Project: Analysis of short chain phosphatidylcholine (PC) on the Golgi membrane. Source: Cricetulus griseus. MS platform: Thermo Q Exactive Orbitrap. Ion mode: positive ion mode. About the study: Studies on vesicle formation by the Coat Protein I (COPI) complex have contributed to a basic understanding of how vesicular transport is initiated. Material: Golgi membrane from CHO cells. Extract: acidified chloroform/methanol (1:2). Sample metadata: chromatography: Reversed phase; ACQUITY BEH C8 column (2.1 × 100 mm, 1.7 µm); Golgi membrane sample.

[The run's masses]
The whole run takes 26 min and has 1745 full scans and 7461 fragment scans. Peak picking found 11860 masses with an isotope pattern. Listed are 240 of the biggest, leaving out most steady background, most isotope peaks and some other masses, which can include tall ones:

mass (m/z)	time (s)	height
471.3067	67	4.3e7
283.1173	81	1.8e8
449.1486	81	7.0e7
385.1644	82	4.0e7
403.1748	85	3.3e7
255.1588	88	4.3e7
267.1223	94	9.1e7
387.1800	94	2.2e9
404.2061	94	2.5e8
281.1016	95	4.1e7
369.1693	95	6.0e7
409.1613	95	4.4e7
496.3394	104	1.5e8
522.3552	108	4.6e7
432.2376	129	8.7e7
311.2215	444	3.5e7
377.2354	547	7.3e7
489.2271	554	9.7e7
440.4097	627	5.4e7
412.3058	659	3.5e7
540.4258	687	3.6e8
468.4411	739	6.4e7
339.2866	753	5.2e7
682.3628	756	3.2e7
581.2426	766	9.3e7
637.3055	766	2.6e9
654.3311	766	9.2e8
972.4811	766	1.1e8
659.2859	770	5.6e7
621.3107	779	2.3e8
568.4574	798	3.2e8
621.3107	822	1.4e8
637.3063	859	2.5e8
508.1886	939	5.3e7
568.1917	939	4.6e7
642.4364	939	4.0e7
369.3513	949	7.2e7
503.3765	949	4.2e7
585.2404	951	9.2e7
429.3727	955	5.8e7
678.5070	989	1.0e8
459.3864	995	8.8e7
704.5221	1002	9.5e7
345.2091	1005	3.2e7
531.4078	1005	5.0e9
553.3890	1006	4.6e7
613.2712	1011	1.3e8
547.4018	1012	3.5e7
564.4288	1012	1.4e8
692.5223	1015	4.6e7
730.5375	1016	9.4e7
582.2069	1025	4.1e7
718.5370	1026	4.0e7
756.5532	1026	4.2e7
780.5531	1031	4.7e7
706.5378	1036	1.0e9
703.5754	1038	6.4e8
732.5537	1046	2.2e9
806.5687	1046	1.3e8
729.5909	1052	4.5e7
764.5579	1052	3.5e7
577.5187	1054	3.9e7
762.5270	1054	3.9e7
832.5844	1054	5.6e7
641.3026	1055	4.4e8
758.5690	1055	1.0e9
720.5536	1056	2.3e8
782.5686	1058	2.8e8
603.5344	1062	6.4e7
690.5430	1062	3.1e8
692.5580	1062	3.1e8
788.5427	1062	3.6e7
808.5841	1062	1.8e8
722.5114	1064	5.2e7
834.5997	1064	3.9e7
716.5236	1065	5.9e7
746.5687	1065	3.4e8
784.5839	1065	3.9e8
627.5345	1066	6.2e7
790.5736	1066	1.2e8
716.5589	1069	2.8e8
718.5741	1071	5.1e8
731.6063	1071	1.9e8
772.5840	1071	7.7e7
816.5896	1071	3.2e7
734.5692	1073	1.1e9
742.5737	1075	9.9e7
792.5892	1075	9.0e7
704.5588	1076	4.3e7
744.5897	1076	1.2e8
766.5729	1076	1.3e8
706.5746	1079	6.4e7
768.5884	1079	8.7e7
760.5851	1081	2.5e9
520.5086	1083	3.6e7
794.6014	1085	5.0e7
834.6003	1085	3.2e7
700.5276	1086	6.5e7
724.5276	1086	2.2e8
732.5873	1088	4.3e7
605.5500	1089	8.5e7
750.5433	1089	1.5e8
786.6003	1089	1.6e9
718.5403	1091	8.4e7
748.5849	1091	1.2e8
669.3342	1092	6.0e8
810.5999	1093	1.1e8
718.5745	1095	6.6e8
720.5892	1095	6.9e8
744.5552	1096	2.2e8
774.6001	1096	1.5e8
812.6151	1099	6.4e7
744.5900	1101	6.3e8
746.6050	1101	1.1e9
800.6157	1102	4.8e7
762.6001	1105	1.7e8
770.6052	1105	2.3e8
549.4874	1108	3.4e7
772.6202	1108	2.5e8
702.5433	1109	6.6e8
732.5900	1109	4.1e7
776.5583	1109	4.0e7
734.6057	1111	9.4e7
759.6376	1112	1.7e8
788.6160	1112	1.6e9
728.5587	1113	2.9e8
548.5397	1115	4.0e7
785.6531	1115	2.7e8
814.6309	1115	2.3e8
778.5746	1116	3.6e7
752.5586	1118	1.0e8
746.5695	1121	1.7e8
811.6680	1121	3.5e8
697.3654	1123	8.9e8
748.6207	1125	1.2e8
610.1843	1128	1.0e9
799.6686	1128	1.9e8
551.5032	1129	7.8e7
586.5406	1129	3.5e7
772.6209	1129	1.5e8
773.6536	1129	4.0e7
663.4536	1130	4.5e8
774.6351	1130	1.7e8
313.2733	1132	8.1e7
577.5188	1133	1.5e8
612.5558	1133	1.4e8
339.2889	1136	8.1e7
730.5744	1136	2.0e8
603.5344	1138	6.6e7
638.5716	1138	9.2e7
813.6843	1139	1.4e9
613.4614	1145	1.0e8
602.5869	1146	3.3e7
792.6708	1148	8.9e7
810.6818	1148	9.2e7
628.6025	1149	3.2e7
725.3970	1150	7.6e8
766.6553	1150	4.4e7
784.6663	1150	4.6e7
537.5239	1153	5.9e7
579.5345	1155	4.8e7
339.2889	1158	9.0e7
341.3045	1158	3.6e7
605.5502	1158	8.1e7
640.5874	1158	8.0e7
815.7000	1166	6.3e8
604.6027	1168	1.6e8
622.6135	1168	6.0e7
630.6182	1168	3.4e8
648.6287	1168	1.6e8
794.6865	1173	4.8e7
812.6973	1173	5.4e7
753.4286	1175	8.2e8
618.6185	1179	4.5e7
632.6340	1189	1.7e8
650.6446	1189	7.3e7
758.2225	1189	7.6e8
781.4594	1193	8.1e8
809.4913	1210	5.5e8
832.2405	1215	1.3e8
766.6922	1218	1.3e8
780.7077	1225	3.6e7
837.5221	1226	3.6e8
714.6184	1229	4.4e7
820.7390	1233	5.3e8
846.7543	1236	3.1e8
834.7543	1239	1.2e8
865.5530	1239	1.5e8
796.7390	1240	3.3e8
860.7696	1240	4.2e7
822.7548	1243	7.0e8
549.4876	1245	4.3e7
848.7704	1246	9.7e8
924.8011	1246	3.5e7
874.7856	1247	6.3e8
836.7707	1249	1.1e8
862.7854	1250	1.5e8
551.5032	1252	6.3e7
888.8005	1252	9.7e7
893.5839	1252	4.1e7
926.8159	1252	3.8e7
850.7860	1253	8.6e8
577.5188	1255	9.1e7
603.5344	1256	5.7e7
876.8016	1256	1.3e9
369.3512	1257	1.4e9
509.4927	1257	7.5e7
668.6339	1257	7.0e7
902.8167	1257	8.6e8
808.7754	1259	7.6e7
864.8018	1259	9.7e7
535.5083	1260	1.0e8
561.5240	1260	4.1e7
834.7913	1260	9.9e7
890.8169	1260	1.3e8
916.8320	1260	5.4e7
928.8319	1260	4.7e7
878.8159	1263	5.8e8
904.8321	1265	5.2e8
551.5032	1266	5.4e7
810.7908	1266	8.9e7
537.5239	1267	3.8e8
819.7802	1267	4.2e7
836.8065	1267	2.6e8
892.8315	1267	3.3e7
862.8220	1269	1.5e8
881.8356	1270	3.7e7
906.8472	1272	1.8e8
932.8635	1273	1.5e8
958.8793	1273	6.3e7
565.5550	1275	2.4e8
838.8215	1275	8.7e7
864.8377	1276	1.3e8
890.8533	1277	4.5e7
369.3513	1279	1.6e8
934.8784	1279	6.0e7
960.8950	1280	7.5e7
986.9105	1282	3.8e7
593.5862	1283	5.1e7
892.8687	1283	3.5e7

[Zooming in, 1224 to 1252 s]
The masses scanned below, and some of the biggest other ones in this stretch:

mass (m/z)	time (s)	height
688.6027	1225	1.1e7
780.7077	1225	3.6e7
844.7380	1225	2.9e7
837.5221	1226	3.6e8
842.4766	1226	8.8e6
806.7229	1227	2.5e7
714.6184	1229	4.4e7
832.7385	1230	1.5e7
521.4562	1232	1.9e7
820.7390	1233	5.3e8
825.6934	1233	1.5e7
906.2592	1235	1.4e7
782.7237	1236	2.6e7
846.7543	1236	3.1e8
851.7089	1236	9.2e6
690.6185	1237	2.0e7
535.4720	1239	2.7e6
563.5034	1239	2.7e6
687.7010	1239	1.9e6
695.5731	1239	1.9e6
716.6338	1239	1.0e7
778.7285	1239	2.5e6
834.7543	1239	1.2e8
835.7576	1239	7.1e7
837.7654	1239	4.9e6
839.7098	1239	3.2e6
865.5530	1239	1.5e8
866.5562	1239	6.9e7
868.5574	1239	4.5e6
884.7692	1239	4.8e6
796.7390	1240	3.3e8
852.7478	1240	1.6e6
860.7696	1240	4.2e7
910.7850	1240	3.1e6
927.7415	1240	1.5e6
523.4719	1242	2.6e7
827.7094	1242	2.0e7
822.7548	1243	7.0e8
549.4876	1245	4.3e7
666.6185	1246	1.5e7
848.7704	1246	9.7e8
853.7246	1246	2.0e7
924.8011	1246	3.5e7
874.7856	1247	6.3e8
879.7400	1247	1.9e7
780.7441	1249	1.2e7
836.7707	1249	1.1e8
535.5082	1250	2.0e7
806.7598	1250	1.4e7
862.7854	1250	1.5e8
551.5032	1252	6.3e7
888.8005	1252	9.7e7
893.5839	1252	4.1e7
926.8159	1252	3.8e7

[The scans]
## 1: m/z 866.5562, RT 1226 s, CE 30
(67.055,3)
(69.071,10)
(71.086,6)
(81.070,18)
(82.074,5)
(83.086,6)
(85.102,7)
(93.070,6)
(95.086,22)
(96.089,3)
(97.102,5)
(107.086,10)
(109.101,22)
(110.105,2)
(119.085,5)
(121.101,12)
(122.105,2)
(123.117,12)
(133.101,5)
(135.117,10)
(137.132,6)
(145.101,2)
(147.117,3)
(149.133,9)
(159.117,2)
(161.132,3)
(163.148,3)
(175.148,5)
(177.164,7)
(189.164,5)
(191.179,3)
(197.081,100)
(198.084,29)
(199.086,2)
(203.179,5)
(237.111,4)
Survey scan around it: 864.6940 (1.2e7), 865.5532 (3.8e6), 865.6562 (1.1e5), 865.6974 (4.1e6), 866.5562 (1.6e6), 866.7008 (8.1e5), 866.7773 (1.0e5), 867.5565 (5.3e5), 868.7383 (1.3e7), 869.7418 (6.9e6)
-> Low-mass fragments fit 149.133 C11H17+, 137.132 C10H17+, 135.117 C10H15+, 121.101 C9H13+, 119.085 C9H11+, 109.101 C8H13+, 107.086 C8H11+, 97.102 C7H13+, 95.086 C7H11+, 93.070 C7H9+, 85.102 C6H13+, 83.086 C6H11+, 81.070 C6H9+, 71.086 C5H11+, 69.071 C5H9+.

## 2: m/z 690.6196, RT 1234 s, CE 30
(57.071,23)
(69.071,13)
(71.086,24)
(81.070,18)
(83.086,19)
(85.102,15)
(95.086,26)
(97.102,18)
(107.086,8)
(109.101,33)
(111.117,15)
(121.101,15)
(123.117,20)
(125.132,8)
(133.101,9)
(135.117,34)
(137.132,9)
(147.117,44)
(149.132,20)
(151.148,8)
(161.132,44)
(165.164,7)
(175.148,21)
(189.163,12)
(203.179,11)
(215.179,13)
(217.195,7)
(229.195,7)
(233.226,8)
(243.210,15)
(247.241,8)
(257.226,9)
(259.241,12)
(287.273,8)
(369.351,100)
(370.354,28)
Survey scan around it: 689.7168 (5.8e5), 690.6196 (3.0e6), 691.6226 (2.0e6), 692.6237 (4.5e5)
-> Lipid: CE 20:4 (C47H76O2, [M+NH4]+). Double-bond position and branching are not determined.
Assigned peaks: m/z 57.071 C4H9+ | m/z 69.071 C5H9+ | m/z 71.086 C5H11+ | m/z 81.070 C6H9+ | m/z 83.086 C6H11+ | m/z 85.102 C6H13+ | m/z 95.086 C7H11+ | m/z 97.102 C7H13+ | m/z 107.086 C8H11+ | m/z 109.101 C8H13+ | m/z 111.117 C8H15+ | m/z 121.101 C9H13+ | m/z 125.132 C9H17+ | m/z 133.101 C10H13+ | m/z 135.117 C10H15+ | m/z 137.132 C10H17+ | m/z 147.117 C11H15+ | m/z 149.132 C11H17+ | m/z 151.148 C11H19+ | m/z 161.132 C12H17+ | m/z 165.164 C12H21+ | m/z 175.148 C13H19+ | m/z 189.163 C14H21+ | m/z 203.179 C15H23+ | m/z 215.179 C16H23+ | m/z 217.195 C16H25+ | m/z 229.195 C17H25+ | m/z 233.226 C17H29+

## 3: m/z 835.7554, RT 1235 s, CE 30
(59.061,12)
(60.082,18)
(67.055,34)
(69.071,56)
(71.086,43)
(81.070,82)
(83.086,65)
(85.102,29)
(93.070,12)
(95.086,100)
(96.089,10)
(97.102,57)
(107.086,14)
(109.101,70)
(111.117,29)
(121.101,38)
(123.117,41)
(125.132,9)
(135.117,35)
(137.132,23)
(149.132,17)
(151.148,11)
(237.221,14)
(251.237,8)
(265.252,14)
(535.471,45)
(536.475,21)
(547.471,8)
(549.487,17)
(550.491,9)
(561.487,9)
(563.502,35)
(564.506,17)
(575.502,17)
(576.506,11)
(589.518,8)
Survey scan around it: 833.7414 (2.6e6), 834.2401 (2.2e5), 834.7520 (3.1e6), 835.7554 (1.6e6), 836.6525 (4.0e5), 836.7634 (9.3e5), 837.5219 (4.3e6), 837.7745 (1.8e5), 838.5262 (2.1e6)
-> Tentative composition C52H100NO6+.

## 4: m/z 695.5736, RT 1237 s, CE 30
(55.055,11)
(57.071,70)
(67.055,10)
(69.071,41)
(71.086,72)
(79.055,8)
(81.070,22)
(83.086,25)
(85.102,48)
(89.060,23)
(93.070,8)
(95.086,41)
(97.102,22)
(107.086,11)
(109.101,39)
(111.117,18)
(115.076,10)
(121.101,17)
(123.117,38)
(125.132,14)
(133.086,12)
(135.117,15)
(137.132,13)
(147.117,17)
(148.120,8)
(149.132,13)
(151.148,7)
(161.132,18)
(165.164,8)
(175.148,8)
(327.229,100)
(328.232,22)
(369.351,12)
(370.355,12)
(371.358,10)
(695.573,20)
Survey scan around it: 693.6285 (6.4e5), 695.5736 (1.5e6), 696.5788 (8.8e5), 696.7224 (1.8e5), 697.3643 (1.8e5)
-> Comes out with scan 2, and the two masses fit one molecule, C47H76O2, as [M+NH4]+ there and [M+Na]+ here. That would make the ion C47H76NaO2+.
Assigned peaks: m/z 55.055 C4H7+ | m/z 57.071 C4H9+ | m/z 67.055 C5H7+ | m/z 69.071 C5H9+ | m/z 71.086 C5H11+ | m/z 79.055 C6H7+ | m/z 81.070 C6H9+ | m/z 83.086 C6H11+ | m/z 85.102 C6H13+ | m/z 93.070 C7H9+ | m/z 95.086 C7H11+ | m/z 97.102 C7H13+ | m/z 107.086 C8H11+ | m/z 109.101 C8H13+ | m/z 111.117 C8H15+ | m/z 115.076 C6H11O2+ | m/z 121.101 C9H13+ | m/z 125.132 C9H17+ | m/z 135.117 C10H15+ | m/z 137.132 C10H17+ | m/z 147.117 C11H15+ | m/z 149.132 C11H17+ | m/z 151.148 C11H19+ | m/z 161.132 C12H17+ | m/z 165.164 C12H21+ | m/z 175.148 C13H19+ | m/z 695.573 C47H76NaO2+ (precursor)

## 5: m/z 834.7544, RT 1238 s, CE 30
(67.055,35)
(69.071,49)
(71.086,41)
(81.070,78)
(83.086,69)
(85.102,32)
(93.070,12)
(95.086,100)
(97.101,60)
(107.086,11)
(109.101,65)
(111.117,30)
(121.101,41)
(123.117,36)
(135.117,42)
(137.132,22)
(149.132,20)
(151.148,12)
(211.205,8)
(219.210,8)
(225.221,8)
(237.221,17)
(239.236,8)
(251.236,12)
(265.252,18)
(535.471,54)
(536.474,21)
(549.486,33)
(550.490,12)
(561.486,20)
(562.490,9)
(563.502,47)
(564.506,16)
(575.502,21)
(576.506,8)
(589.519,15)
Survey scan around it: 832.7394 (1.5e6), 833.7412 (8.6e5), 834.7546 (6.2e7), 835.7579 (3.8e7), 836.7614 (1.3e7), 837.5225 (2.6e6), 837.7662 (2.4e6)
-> Lipid: TG 49:2 (C52H96O6, [M+NH4]+). Only the total of carbons and double bonds is known.
Assigned peaks: m/z 67.055 C5H7+ | m/z 69.071 C5H9+ | m/z 71.086 C5H11+ | m/z 81.070 C6H9+ | m/z 83.086 C6H11+ | m/z 85.102 C6H13+ | m/z 93.070 C7H9+ | m/z 95.086 C7H11+ | m/z 97.101 C7H13+ | m/z 107.086 C8H11+ | m/z 109.101 C8H13+ | m/z 111.117 C8H15+ | m/z 121.101 C9H13+ | m/z 135.117 C10H15+ | m/z 137.132 C10H17+ | m/z 149.132 C11H17+ | m/z 151.148 C11H19+ | m/z 211.205 C14H27O+ | m/z 219.210 C16H27+ | m/z 225.221 C15H29O+ | m/z 535.471 C34H63O4+ | m/z 563.502 C36H67O4+ | m/z 589.519 C38H69O4+

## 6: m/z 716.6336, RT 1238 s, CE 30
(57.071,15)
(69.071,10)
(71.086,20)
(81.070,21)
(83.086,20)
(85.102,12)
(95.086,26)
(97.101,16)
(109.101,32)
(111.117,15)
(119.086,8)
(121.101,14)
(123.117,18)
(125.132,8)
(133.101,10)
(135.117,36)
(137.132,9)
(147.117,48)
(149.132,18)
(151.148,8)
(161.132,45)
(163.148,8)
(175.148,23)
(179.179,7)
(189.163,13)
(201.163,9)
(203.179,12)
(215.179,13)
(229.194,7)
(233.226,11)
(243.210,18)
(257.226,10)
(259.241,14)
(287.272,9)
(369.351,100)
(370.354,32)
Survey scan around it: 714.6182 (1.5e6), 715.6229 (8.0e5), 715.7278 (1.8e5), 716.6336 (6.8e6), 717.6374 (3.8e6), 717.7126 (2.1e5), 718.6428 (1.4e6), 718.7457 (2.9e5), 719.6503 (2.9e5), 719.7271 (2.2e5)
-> [M+NH4]+ of CE 22:5, C49H78O2 (rule-based lipid annotation). The chain is known only by its carbons and double bonds.
Assigned peaks: m/z 57.071 C4H9+ | m/z 69.071 C5H9+ | m/z 71.086 C5H11+ | m/z 81.070 C6H9+ | m/z 83.086 C6H11+ | m/z 85.102 C6H13+ | m/z 95.086 C7H11+ | m/z 97.101 C7H13+ | m/z 109.101 C8H13+ | m/z 111.117 C8H15+ | m/z 119.086 C9H11+ | m/z 121.101 C9H13+ | m/z 125.132 C9H17+ | m/z 133.101 C10H13+ | m/z 135.117 C10H15+ | m/z 137.132 C10H17+ | m/z 147.117 C11H15+ | m/z 149.132 C11H17+ | m/z 151.148 C11H19+ | m/z 161.132 C12H17+ | m/z 163.148 C12H19+ | m/z 175.148 C13H19+ | m/z 179.179 C13H23+ | m/z 189.163 C14H21+ | m/z 201.163 C15H21+ | m/z 203.179 C15H23+ | m/z 215.179 C16H23+ | m/z 243.210 C18H27+

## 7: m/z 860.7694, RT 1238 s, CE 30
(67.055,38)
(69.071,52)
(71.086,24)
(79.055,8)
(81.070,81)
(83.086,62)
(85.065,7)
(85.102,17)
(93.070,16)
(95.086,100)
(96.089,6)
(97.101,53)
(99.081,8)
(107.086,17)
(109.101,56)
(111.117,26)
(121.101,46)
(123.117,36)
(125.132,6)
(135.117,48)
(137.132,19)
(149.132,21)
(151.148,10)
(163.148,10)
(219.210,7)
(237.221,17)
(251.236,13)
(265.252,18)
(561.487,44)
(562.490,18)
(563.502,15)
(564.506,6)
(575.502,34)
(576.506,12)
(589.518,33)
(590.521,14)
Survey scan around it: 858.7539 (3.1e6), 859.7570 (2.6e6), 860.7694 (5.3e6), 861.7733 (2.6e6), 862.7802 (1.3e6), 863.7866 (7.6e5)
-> Lipid: TG 51:3 (C54H98O6, [M+NH4]+). Sum composition; the individual chains are not resolved.
Assigned peaks: m/z 67.055 C5H7+ | m/z 69.071 C5H9+ | m/z 71.086 C5H11+ | m/z 79.055 C6H7+ | m/z 81.070 C6H9+ | m/z 83.086 C6H11+ | m/z 85.065 C5H9O+ | m/z 85.102 C6H13+ | m/z 93.070 C7H9+ | m/z 95.086 C7H11+ | m/z 97.101 C7H13+ | m/z 99.081 C6H11O+ | m/z 107.086 C8H11+ | m/z 109.101 C8H13+ | m/z 111.117 C8H15+ | m/z 121.101 C9H13+ | m/z 125.132 C9H17+ | m/z 135.117 C10H15+ | m/z 137.132 C10H17+ | m/z 149.132 C11H17+ | m/z 151.148 C11H19+ | m/z 163.148 C12H19+ | m/z 219.210 C16H27+ | m/z 251.236 C17H31O+ | m/z 265.252 C18H33O+ | m/z 563.502 C36H67O4+ | m/z 575.502 C37H67O4+ | m/z 589.518 C38H69O4+

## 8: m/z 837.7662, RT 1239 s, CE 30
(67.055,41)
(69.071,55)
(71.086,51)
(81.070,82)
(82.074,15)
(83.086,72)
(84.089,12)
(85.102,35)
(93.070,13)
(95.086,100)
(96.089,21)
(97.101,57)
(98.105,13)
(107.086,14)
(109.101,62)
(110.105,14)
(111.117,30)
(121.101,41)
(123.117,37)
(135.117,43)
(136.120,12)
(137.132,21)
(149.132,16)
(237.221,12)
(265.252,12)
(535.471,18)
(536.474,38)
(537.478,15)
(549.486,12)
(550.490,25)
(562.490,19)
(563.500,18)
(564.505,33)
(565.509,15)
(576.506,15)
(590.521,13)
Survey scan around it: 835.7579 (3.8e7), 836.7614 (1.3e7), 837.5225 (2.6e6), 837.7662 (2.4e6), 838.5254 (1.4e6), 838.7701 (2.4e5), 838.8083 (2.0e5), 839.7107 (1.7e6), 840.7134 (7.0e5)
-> The ion is C51H101N2O6+. Another ion of the same compound would help confirm this. (p = 0.97).
Assigned peaks: m/z 67.055 C5H7+ | m/z 69.071 C5H9+ | m/z 71.086 C5H11+ | m/z 81.070 C6H9+ | m/z 83.086 C6H11+ | m/z 85.102 C6H13+ | m/z 93.070 C7H9+ | m/z 95.086 C7H11+ | m/z 97.101 C7H13+ | m/z 107.086 C8H11+ | m/z 109.101 C8H13+ | m/z 111.117 C8H15+ | m/z 121.101 C9H13+ | m/z 135.117 C10H15+ | m/z 137.132 C10H17+ | m/z 149.132 C11H17+ | m/z 237.221 C16H29O+ | m/z 535.471 C29H63N2O6+ | m/z 549.486 C30H65N2O6+ | m/z 563.500 C31H67N2O6+

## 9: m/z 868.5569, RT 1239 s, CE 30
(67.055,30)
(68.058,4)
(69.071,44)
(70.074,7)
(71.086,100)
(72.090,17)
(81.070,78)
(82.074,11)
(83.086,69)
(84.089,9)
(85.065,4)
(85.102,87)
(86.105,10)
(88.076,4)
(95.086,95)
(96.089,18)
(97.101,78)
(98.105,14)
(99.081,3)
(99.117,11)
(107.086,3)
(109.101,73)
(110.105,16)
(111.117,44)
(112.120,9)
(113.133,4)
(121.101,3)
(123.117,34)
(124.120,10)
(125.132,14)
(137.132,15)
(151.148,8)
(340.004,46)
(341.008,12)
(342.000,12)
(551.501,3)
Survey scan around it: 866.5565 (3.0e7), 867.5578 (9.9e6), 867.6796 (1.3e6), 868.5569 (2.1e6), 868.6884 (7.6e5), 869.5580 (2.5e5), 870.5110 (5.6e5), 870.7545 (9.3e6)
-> Low-mass fragments fit 151.148 C11H19+, 137.132 C10H17+, 125.132 C9H17+, 111.117 C8H15+, 109.101 C8H13+, 99.117 C7H15+, 97.101 C7H13+, 95.086 C7H11+, 85.102 C6H13+, 83.086 C6H11+, 81.070 C6H9+, 71.086 C5H11+, 69.071 C5H9+, 67.055 C5H7+.

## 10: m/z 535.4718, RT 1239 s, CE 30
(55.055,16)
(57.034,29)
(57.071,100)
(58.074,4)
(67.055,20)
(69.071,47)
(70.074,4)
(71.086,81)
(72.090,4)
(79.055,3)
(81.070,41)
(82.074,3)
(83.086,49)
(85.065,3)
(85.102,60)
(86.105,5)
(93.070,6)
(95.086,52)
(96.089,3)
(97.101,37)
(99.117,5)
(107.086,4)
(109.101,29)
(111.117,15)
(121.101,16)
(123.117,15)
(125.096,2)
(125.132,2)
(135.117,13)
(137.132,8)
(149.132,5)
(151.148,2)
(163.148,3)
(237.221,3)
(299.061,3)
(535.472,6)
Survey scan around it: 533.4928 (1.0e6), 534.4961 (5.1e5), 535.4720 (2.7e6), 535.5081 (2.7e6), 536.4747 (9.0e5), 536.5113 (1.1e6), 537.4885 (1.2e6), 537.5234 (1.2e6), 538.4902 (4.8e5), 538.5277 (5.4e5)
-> Appears at about the same time as scan 5, which has this ion among its fragments, so it may be a piece broken off in the ion source. Without that clue: C34H63O4+; most likely C34H64O5 as [M+H-H2O]+. No structure assigned. (p = 0.80). Likely class: Glycerolipids.
Assigned peaks: m/z 55.055 C4H7+ | m/z 57.034 C3H5O+ | m/z 57.071 C4H9+ | m/z 67.055 C5H7+ | m/z 69.071 C5H9+ | m/z 71.086 C5H11+ | m/z 81.070 C6H9+ | m/z 83.086 C6H11+ | m/z 85.102 C6H13+ | m/z 93.070 C7H9+ | m/z 95.086 C7H11+ | m/z 97.101 C7H13+ | m/z 99.117 C7H15+ | m/z 109.101 C8H13+ | m/z 111.117 C8H15+ | m/z 121.101 C9H13+ | m/z 135.117 C10H15+ | m/z 137.132 C10H17+ | m/z 149.132 C11H17+ | m/z 535.472 C34H63O4+ (precursor)

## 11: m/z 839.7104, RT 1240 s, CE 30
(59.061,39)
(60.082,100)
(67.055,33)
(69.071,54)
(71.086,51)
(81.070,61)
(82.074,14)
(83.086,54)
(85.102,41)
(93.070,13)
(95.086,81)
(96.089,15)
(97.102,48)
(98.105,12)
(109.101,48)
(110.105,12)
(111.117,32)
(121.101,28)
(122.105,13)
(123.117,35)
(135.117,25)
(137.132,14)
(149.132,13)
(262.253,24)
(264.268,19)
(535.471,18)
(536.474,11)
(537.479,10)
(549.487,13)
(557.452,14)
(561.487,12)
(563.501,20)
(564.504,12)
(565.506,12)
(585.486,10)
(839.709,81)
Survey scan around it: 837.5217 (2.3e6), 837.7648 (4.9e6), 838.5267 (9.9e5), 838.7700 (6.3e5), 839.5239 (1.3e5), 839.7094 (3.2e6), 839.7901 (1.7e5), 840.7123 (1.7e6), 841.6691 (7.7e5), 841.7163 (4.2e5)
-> Elutes with scan 5, and together they fit one molecule, C52H96O6, as [M+NH4]+ there and [M+Na]+ here. The ion is then C52H96NaO6+.
Assigned peaks: m/z 67.055 C5H7+ | m/z 69.071 C5H9+ | m/z 71.086 C5H11+ | m/z 81.070 C6H9+ | m/z 83.086 C6H11+ | m/z 85.102 C6H13+ | m/z 93.070 C7H9+ | m/z 95.086 C7H11+ | m/z 97.102 C7H13+ | m/z 109.101 C8H13+ | m/z 111.117 C8H15+ | m/z 121.101 C9H13+ | m/z 135.117 C10H15+ | m/z 137.132 C10H17+ | m/z 149.132 C11H17+ | m/z 535.471 C32H64NaO4+ | m/z 561.487 C34H66NaO4+ | m/z 563.501 C34H68NaO4+ | m/z 585.486 C36H66NaO4+ | m/z 839.709 C52H96NaO6+ (precursor)

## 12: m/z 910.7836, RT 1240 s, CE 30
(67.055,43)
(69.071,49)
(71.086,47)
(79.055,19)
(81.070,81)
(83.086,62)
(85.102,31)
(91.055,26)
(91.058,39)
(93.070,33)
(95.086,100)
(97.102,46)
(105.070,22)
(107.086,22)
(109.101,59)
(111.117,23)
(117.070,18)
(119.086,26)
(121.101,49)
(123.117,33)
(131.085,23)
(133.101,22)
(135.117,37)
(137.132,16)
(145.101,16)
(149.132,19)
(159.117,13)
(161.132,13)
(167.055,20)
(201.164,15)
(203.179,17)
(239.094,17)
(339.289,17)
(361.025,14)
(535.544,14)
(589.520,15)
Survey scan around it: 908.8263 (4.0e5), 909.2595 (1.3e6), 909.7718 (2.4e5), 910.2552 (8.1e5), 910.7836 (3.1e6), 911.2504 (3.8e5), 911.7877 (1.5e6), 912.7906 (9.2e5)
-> Tentative composition C58H104NO6+.
Assigned peaks: m/z 67.055 C5H7+ | m/z 69.071 C5H9+ | m/z 71.086 C5H11+ | m/z 79.055 C6H7+ | m/z 81.070 C6H9+ | m/z 83.086 C6H11+ | m/z 85.102 C6H13+ | m/z 91.055 C7H7+ | m/z 93.070 C7H9+ | m/z 95.086 C7H11+ | m/z 97.102 C7H13+ | m/z 105.070 C8H9+ | m/z 107.086 C8H11+ | m/z 109.101 C8H13+ | m/z 111.117 C8H15+ | m/z 117.070 C9H9+ | m/z 119.086 C9H11+ | m/z 121.101 C9H13+ | m/z 131.085 C10H11+ | m/z 133.101 C10H13+ | m/z 135.117 C10H15+ | m/z 137.132 C10H17+ | m/z 145.101 C11H13+ | m/z 149.132 C11H17+ | m/z 159.117 C12H15+ | m/z 161.132 C12H17+ | m/z 167.055 C5H11O6+ | m/z 201.164 C15H21+ | m/z 203.179 C15H23+ | m/z 239.094 C15H13NO2+• | m/z 339.289 C21H39O3+ | m/z 589.520 C38H69O4+

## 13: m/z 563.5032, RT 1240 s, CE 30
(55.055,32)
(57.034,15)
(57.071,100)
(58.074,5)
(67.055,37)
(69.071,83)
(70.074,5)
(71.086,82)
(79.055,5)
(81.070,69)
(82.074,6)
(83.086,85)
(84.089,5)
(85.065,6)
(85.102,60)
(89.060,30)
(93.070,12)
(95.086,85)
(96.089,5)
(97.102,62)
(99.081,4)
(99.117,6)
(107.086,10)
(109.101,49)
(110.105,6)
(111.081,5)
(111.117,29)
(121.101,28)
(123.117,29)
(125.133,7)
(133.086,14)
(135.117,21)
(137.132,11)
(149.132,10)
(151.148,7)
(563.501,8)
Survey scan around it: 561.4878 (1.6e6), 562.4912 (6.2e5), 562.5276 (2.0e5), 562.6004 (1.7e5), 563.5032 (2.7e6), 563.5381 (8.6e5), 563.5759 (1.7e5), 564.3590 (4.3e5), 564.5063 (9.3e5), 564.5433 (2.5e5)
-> Comes out with scan 5, whose fragments include this mass, so it may be a piece broken off in the ion source. Going by this scan only: The ion is C36H67O4+. (p = 0.99).
Assigned peaks: m/z 55.055 C4H7+ | m/z 57.034 C3H5O+ | m/z 57.071 C4H9+ | m/z 67.055 C5H7+ | m/z 69.071 C5H9+ | m/z 71.086 C5H11+ | m/z 79.055 C6H7+ | m/z 81.070 C6H9+ | m/z 83.086 C6H11+ | m/z 85.065 C5H9O+ | m/z 85.102 C6H13+ | m/z 93.070 C7H9+ | m/z 95.086 C7H11+ | m/z 97.102 C7H13+ | m/z 99.081 C6H11O+ | m/z 99.117 C7H15+ | m/z 107.086 C8H11+ | m/z 109.101 C8H13+ | m/z 111.081 C7H11O+ | m/z 111.117 C8H15+ | m/z 121.101 C9H13+ | m/z 125.133 C9H17+ | m/z 135.117 C10H15+ | m/z 137.132 C10H17+ | m/z 149.132 C11H17+ | m/z 151.148 C11H19+ | m/z 563.501 C36H67O4+ (precursor)

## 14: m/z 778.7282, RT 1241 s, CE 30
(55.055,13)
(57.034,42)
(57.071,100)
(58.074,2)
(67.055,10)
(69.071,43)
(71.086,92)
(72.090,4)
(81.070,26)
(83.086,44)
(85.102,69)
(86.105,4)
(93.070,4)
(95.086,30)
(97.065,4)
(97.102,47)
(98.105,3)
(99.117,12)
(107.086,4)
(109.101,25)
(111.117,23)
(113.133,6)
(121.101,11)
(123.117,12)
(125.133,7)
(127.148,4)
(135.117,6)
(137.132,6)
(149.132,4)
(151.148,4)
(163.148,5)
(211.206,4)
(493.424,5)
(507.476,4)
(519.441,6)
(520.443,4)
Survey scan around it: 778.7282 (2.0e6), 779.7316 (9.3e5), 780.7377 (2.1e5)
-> Tentative composition C49H96NO5+.
Assigned peaks: m/z 55.055 C4H7+ | m/z 57.034 C3H5O+ | m/z 57.071 C4H9+ | m/z 67.055 C5H7+ | m/z 69.071 C5H9+ | m/z 71.086 C5H11+ | m/z 81.070 C6H9+ | m/z 83.086 C6H11+ | m/z 85.102 C6H13+ | m/z 95.086 C7H11+ | m/z 97.102 C7H13+ | m/z 99.117 C7H15+ | m/z 107.086 C8H11+ | m/z 109.101 C8H13+ | m/z 111.117 C8H15+ | m/z 113.133 C8H17+ | m/z 121.101 C9H13+ | m/z 125.133 C9H17+ | m/z 135.117 C10H15+ | m/z 137.132 C10H17+ | m/z 149.132 C11H17+ | m/z 151.148 C11H19+ | m/z 163.148 C12H19+

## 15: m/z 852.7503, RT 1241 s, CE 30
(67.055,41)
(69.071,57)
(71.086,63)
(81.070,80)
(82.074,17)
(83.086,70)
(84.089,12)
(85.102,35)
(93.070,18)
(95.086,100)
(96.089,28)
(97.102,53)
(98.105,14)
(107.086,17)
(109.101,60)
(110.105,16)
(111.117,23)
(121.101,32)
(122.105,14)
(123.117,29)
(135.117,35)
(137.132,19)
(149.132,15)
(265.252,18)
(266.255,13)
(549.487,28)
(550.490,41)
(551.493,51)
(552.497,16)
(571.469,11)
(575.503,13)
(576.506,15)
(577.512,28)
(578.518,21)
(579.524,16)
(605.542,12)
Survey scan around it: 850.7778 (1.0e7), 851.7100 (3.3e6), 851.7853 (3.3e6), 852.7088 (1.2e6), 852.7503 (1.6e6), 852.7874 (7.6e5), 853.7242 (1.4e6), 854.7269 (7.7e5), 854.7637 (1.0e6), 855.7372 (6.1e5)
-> Low-mass fragments fit 149.132 C11H17+, 137.132 C10H17+, 135.117 C10H15+, 121.101 C9H13+, 111.117 C8H15+, 109.101 C8H13+, 107.086 C8H11+, 97.102 C7H13+, 95.086 C7H11+, 93.070 C7H9+, 85.102 C6H13+, 83.086 C6H11+, 81.070 C6H9+, 71.086 C5H11+, 69.071 C5H9+, 67.055 C5H7+. The spectrum may be mixed.

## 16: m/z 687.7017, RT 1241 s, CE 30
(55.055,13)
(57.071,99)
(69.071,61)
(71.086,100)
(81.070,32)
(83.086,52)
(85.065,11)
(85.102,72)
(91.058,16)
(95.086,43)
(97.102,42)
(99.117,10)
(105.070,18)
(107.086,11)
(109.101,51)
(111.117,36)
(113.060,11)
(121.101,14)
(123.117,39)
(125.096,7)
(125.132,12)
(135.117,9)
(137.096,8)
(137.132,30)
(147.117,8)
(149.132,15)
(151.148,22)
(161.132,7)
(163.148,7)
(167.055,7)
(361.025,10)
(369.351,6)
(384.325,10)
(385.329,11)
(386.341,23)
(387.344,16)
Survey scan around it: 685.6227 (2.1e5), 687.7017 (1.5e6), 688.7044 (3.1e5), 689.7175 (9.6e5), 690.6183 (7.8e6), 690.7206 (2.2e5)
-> Low-mass fragments fit 161.132 C12H17+, 151.148 C11H19+, 149.132 C11H17+, 147.117 C11H15+, 137.132 C10H17+, 137.096 C9H13O+, 135.117 C10H15+, 125.132 C9H17+, 125.096 C8H13O+, 121.101 C9H13+, 113.060 C6H9O2+, 111.117 C8H15+, 109.101 C8H13+, 107.086 C8H11+, 105.070 C8H9+, 99.117 C7H15+, 97.102 C7H13+, 95.086 C7H11+, 85.102 C6H13+, 85.065 C5H9O+, 83.086 C6H11+, 81.070 C6H9+, 71.086 C5H11+, 69.071 C5H9+.

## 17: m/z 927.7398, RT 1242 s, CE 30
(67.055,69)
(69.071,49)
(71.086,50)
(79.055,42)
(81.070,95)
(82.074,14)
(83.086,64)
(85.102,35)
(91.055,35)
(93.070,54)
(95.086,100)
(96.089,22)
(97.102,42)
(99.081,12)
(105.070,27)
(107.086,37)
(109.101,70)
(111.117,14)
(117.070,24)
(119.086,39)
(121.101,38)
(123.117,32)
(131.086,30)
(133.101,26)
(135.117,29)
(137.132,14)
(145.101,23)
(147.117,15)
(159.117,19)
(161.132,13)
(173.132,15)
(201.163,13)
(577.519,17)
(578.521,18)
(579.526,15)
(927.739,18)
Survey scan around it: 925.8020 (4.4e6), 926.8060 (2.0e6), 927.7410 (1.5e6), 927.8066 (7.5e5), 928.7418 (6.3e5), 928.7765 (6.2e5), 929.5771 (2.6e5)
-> Tentative composition C59H100NaO6+.
Assigned peaks: m/z 67.055 C5H7+ | m/z 69.071 C5H9+ | m/z 71.086 C5H11+ | m/z 79.055 C6H7+ | m/z 81.070 C6H9+ | m/z 83.086 C6H11+ | m/z 85.102 C6H13+ | m/z 91.055 C7H7+ | m/z 93.070 C7H9+ | m/z 95.086 C7H11+ | m/z 97.102 C7H13+ | m/z 99.081 C6H11O+ | m/z 105.070 C8H9+ | m/z 107.086 C8H11+ | m/z 109.101 C8H13+ | m/z 111.117 C8H15+ | m/z 117.070 C9H9+ | m/z 119.086 C9H11+ | m/z 121.101 C9H13+ | m/z 131.086 C10H11+ | m/z 133.101 C10H13+ | m/z 135.117 C10H15+ | m/z 137.132 C10H17+ | m/z 145.101 C11H13+ | m/z 147.117 C11H15+ | m/z 159.117 C12H15+ | m/z 161.132 C12H17+ | m/z 173.132 C13H17+ | m/z 201.163 C15H21+ | m/z 927.739 C59H100NaO6+ (precursor)

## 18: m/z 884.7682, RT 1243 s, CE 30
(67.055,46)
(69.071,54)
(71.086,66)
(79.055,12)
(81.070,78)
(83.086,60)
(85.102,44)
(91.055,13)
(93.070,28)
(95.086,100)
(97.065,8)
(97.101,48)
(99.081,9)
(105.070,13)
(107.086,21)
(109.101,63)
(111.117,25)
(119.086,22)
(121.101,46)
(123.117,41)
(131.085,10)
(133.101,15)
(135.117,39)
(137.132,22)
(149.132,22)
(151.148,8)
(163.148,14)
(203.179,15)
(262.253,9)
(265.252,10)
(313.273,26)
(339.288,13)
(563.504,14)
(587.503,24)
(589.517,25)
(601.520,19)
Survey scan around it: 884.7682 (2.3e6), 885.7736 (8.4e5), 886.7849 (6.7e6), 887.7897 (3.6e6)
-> Tentative composition C56H102NO6+.
Assigned peaks: m/z 67.055 C5H7+ | m/z 69.071 C5H9+ | m/z 71.086 C5H11+ | m/z 79.055 C6H7+ | m/z 81.070 C6H9+ | m/z 83.086 C6H11+ | m/z 85.102 C6H13+ | m/z 91.055 C7H7+ | m/z 93.070 C7H9+ | m/z 95.086 C7H11+ | m/z 97.065 C6H9O+ | m/z 97.101 C7H13+ | m/z 99.081 C6H11O+ | m/z 105.070 C8H9+ | m/z 107.086 C8H11+ | m/z 109.101 C8H13+ | m/z 111.117 C8H15+ | m/z 119.086 C9H11+ | m/z 121.101 C9H13+ | m/z 131.085 C10H11+ | m/z 133.101 C10H13+ | m/z 135.117 C10H15+ | m/z 137.132 C10H17+ | m/z 149.132 C11H17+ | m/z 151.148 C11H19+ | m/z 163.148 C12H19+ | m/z 203.179 C15H23+ | m/z 262.253 C18H32N+ | m/z 313.273 C19H37O3+ | m/z 563.504 C36H67O4+ | m/z 587.503 C38H67O4+ | m/z 601.520 C39H69O4+

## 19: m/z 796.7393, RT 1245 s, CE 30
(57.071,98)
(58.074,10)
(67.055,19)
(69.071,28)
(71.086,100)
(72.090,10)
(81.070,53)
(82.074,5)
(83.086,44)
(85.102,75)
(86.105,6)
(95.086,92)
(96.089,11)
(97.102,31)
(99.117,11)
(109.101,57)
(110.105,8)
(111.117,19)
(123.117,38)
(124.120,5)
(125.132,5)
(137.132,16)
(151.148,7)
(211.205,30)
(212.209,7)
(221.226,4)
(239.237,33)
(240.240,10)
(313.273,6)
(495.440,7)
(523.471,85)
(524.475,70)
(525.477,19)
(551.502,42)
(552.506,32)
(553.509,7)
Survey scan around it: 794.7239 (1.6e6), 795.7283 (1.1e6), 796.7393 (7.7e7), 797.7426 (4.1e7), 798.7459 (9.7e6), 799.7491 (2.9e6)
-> triacylglycerol; TG 46:0; C49H94O6; [M+NH4]+.
Assigned peaks: m/z 57.071 C4H9+ | m/z 67.055 C5H7+ | m/z 69.071 C5H9+ | m/z 71.086 C5H11+ | m/z 81.070 C6H9+ | m/z 83.086 C6H11+ | m/z 85.102 C6H13+ | m/z 95.086 C7H11+ | m/z 97.102 C7H13+ | m/z 99.117 C7H15+ | m/z 109.101 C8H13+ | m/z 111.117 C8H15+ | m/z 125.132 C9H17+ | m/z 137.132 C10H17+ | m/z 151.148 C11H19+ | m/z 211.205 C14H27O+ | m/z 221.226 C16H29+ | m/z 239.237 C16H31O+ | m/z 313.273 C19H37O3+ | m/z 495.440 C31H59O4+ | m/z 523.471 C33H63O4+ | m/z 551.502 C35H67O4+

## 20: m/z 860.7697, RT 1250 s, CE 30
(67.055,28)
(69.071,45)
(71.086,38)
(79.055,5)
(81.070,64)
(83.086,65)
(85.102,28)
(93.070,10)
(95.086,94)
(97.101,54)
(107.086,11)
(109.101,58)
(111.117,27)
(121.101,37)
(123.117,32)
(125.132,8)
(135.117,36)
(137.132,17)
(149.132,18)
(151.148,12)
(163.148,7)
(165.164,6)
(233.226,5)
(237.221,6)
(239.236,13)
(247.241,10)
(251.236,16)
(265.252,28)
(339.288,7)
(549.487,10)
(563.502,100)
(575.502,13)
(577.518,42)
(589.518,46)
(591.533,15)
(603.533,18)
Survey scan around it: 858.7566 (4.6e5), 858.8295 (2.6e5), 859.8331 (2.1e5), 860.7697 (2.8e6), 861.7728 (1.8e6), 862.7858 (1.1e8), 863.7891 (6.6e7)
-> The ion is C54H102NO6+. (p = 1.00). Likely class: Glycerolipids.
Assigned peaks: m/z 67.055 C5H7+ | m/z 69.071 C5H9+ | m/z 71.086 C5H11+ | m/z 79.055 C6H7+ | m/z 81.070 C6H9+ | m/z 83.086 C6H11+ | m/z 85.102 C6H13+ | m/z 93.070 C7H9+ | m/z 95.086 C7H11+ | m/z 97.101 C7H13+ | m/z 107.086 C8H11+ | m/z 109.101 C8H13+ | m/z 111.117 C8H15+ | m/z 121.101 C9H13+ | m/z 125.132 C9H17+ | m/z 135.117 C10H15+ | m/z 137.132 C10H17+ | m/z 149.132 C11H17+ | m/z 151.148 C11H19+ | m/z 163.148 C12H19+ | m/z 165.164 C12H21+ | m/z 233.226 C17H29+

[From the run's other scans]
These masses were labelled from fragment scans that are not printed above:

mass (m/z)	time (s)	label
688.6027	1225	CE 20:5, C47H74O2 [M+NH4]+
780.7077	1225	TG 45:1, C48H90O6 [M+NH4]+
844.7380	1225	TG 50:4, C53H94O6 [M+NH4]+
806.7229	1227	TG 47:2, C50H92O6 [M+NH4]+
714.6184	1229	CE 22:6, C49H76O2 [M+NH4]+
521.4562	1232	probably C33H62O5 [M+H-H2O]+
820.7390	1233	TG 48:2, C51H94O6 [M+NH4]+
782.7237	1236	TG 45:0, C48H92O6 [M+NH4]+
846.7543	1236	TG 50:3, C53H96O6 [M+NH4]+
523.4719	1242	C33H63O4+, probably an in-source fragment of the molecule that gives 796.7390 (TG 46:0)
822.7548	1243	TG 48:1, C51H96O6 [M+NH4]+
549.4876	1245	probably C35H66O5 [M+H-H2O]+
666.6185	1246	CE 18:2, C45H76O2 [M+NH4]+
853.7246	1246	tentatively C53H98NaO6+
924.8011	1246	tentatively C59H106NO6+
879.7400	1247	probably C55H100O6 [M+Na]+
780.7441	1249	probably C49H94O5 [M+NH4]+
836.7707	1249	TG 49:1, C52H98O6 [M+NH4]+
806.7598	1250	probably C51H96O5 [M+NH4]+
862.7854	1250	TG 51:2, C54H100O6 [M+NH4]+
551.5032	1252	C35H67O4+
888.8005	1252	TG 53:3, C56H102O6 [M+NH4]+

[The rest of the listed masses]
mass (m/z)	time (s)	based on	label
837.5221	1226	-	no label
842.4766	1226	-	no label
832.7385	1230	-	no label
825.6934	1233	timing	probably [M+Na]+ of the molecule that gives 820.7390 (TG 48:2)
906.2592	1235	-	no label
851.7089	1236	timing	probably [M+Na]+ of the molecule that gives 846.7543 (TG 50:3)
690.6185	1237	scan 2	CE 20:4, C47H76O2 [M+NH4]+
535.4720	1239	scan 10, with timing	C34H63O4+, probably an in-source fragment of the molecule that gives 834.7543 (TG 49:2)
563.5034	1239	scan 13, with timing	C36H67O4+, probably an in-source fragment of the molecule that gives 834.7543 (TG 49:2)
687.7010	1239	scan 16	no label
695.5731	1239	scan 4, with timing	probably [M+Na]+ of the molecule that gives 690.6185 (CE 20:4)
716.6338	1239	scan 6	CE 22:5, C49H78O2 [M+NH4]+
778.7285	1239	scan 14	tentatively C49H96NO5+
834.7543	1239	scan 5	TG 49:2, C52H96O6 [M+NH4]+
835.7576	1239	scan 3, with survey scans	probably an isotope peak of 834.7543
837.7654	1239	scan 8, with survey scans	probably an isotope peak of 834.7543, and not the ion that its scan alone suggests
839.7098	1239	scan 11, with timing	probably [M+Na]+ of the molecule that gives 834.7543 (TG 49:2)
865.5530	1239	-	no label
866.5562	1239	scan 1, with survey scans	probably an isotope peak of 865.5530
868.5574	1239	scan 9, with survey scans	probably an isotope peak of 865.5530
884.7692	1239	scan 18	tentatively C56H102NO6+
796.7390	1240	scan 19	TG 46:0, C49H94O6 [M+NH4]+
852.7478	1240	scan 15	no label
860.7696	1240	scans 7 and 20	TG 51:3, C54H98O6 [M+NH4]+
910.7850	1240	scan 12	tentatively C58H104NO6+
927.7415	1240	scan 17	tentatively C59H100NaO6+
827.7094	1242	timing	probably [M+Na]+ of the molecule that gives 822.7548 (TG 48:1)
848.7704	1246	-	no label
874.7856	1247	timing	probably [M+NH4]+ of the molecule that gives 879.7400 (C55H100O6)
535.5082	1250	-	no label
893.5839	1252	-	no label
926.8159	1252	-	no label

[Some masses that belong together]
- At 1233 s, 2 masses probably come from one molecule, TG 48:2 (C51H94O6): 820.7390 [M+NH4]+ and 825.6934 [M+Na]+.
- At 1236 s, 2 masses probably come from one molecule, TG 50:3 (C53H96O6): 846.7543 [M+NH4]+ and 851.7089 [M+Na]+.
- At 1237 s, 2 masses probably come from one molecule, CE 20:4 (C47H76O2): 690.6185 [M+NH4]+ and 695.5731 [M+Na]+.
- At 1239 s, 4 masses probably come from one molecule, TG 49:2 (C52H96O6): 834.7543 [M+NH4]+, 839.7098 [M+Na]+, 535.4720 fragment and 563.5034 fragment.
- At 1240 s, 2 masses probably come from one molecule, TG 46:0 (C49H94O6): 796.7390 [M+NH4]+ and 523.4719 fragment.
- At 1243 s, 2 masses probably come from one molecule, TG 48:1 (C51H96O6): 822.7548 [M+NH4]+ and 827.7094 [M+Na]+.
- At 1247 s, 2 masses probably come from one molecule, C55H100O6: 879.7400 [M+Na]+ and 874.7856 [M+NH4]+.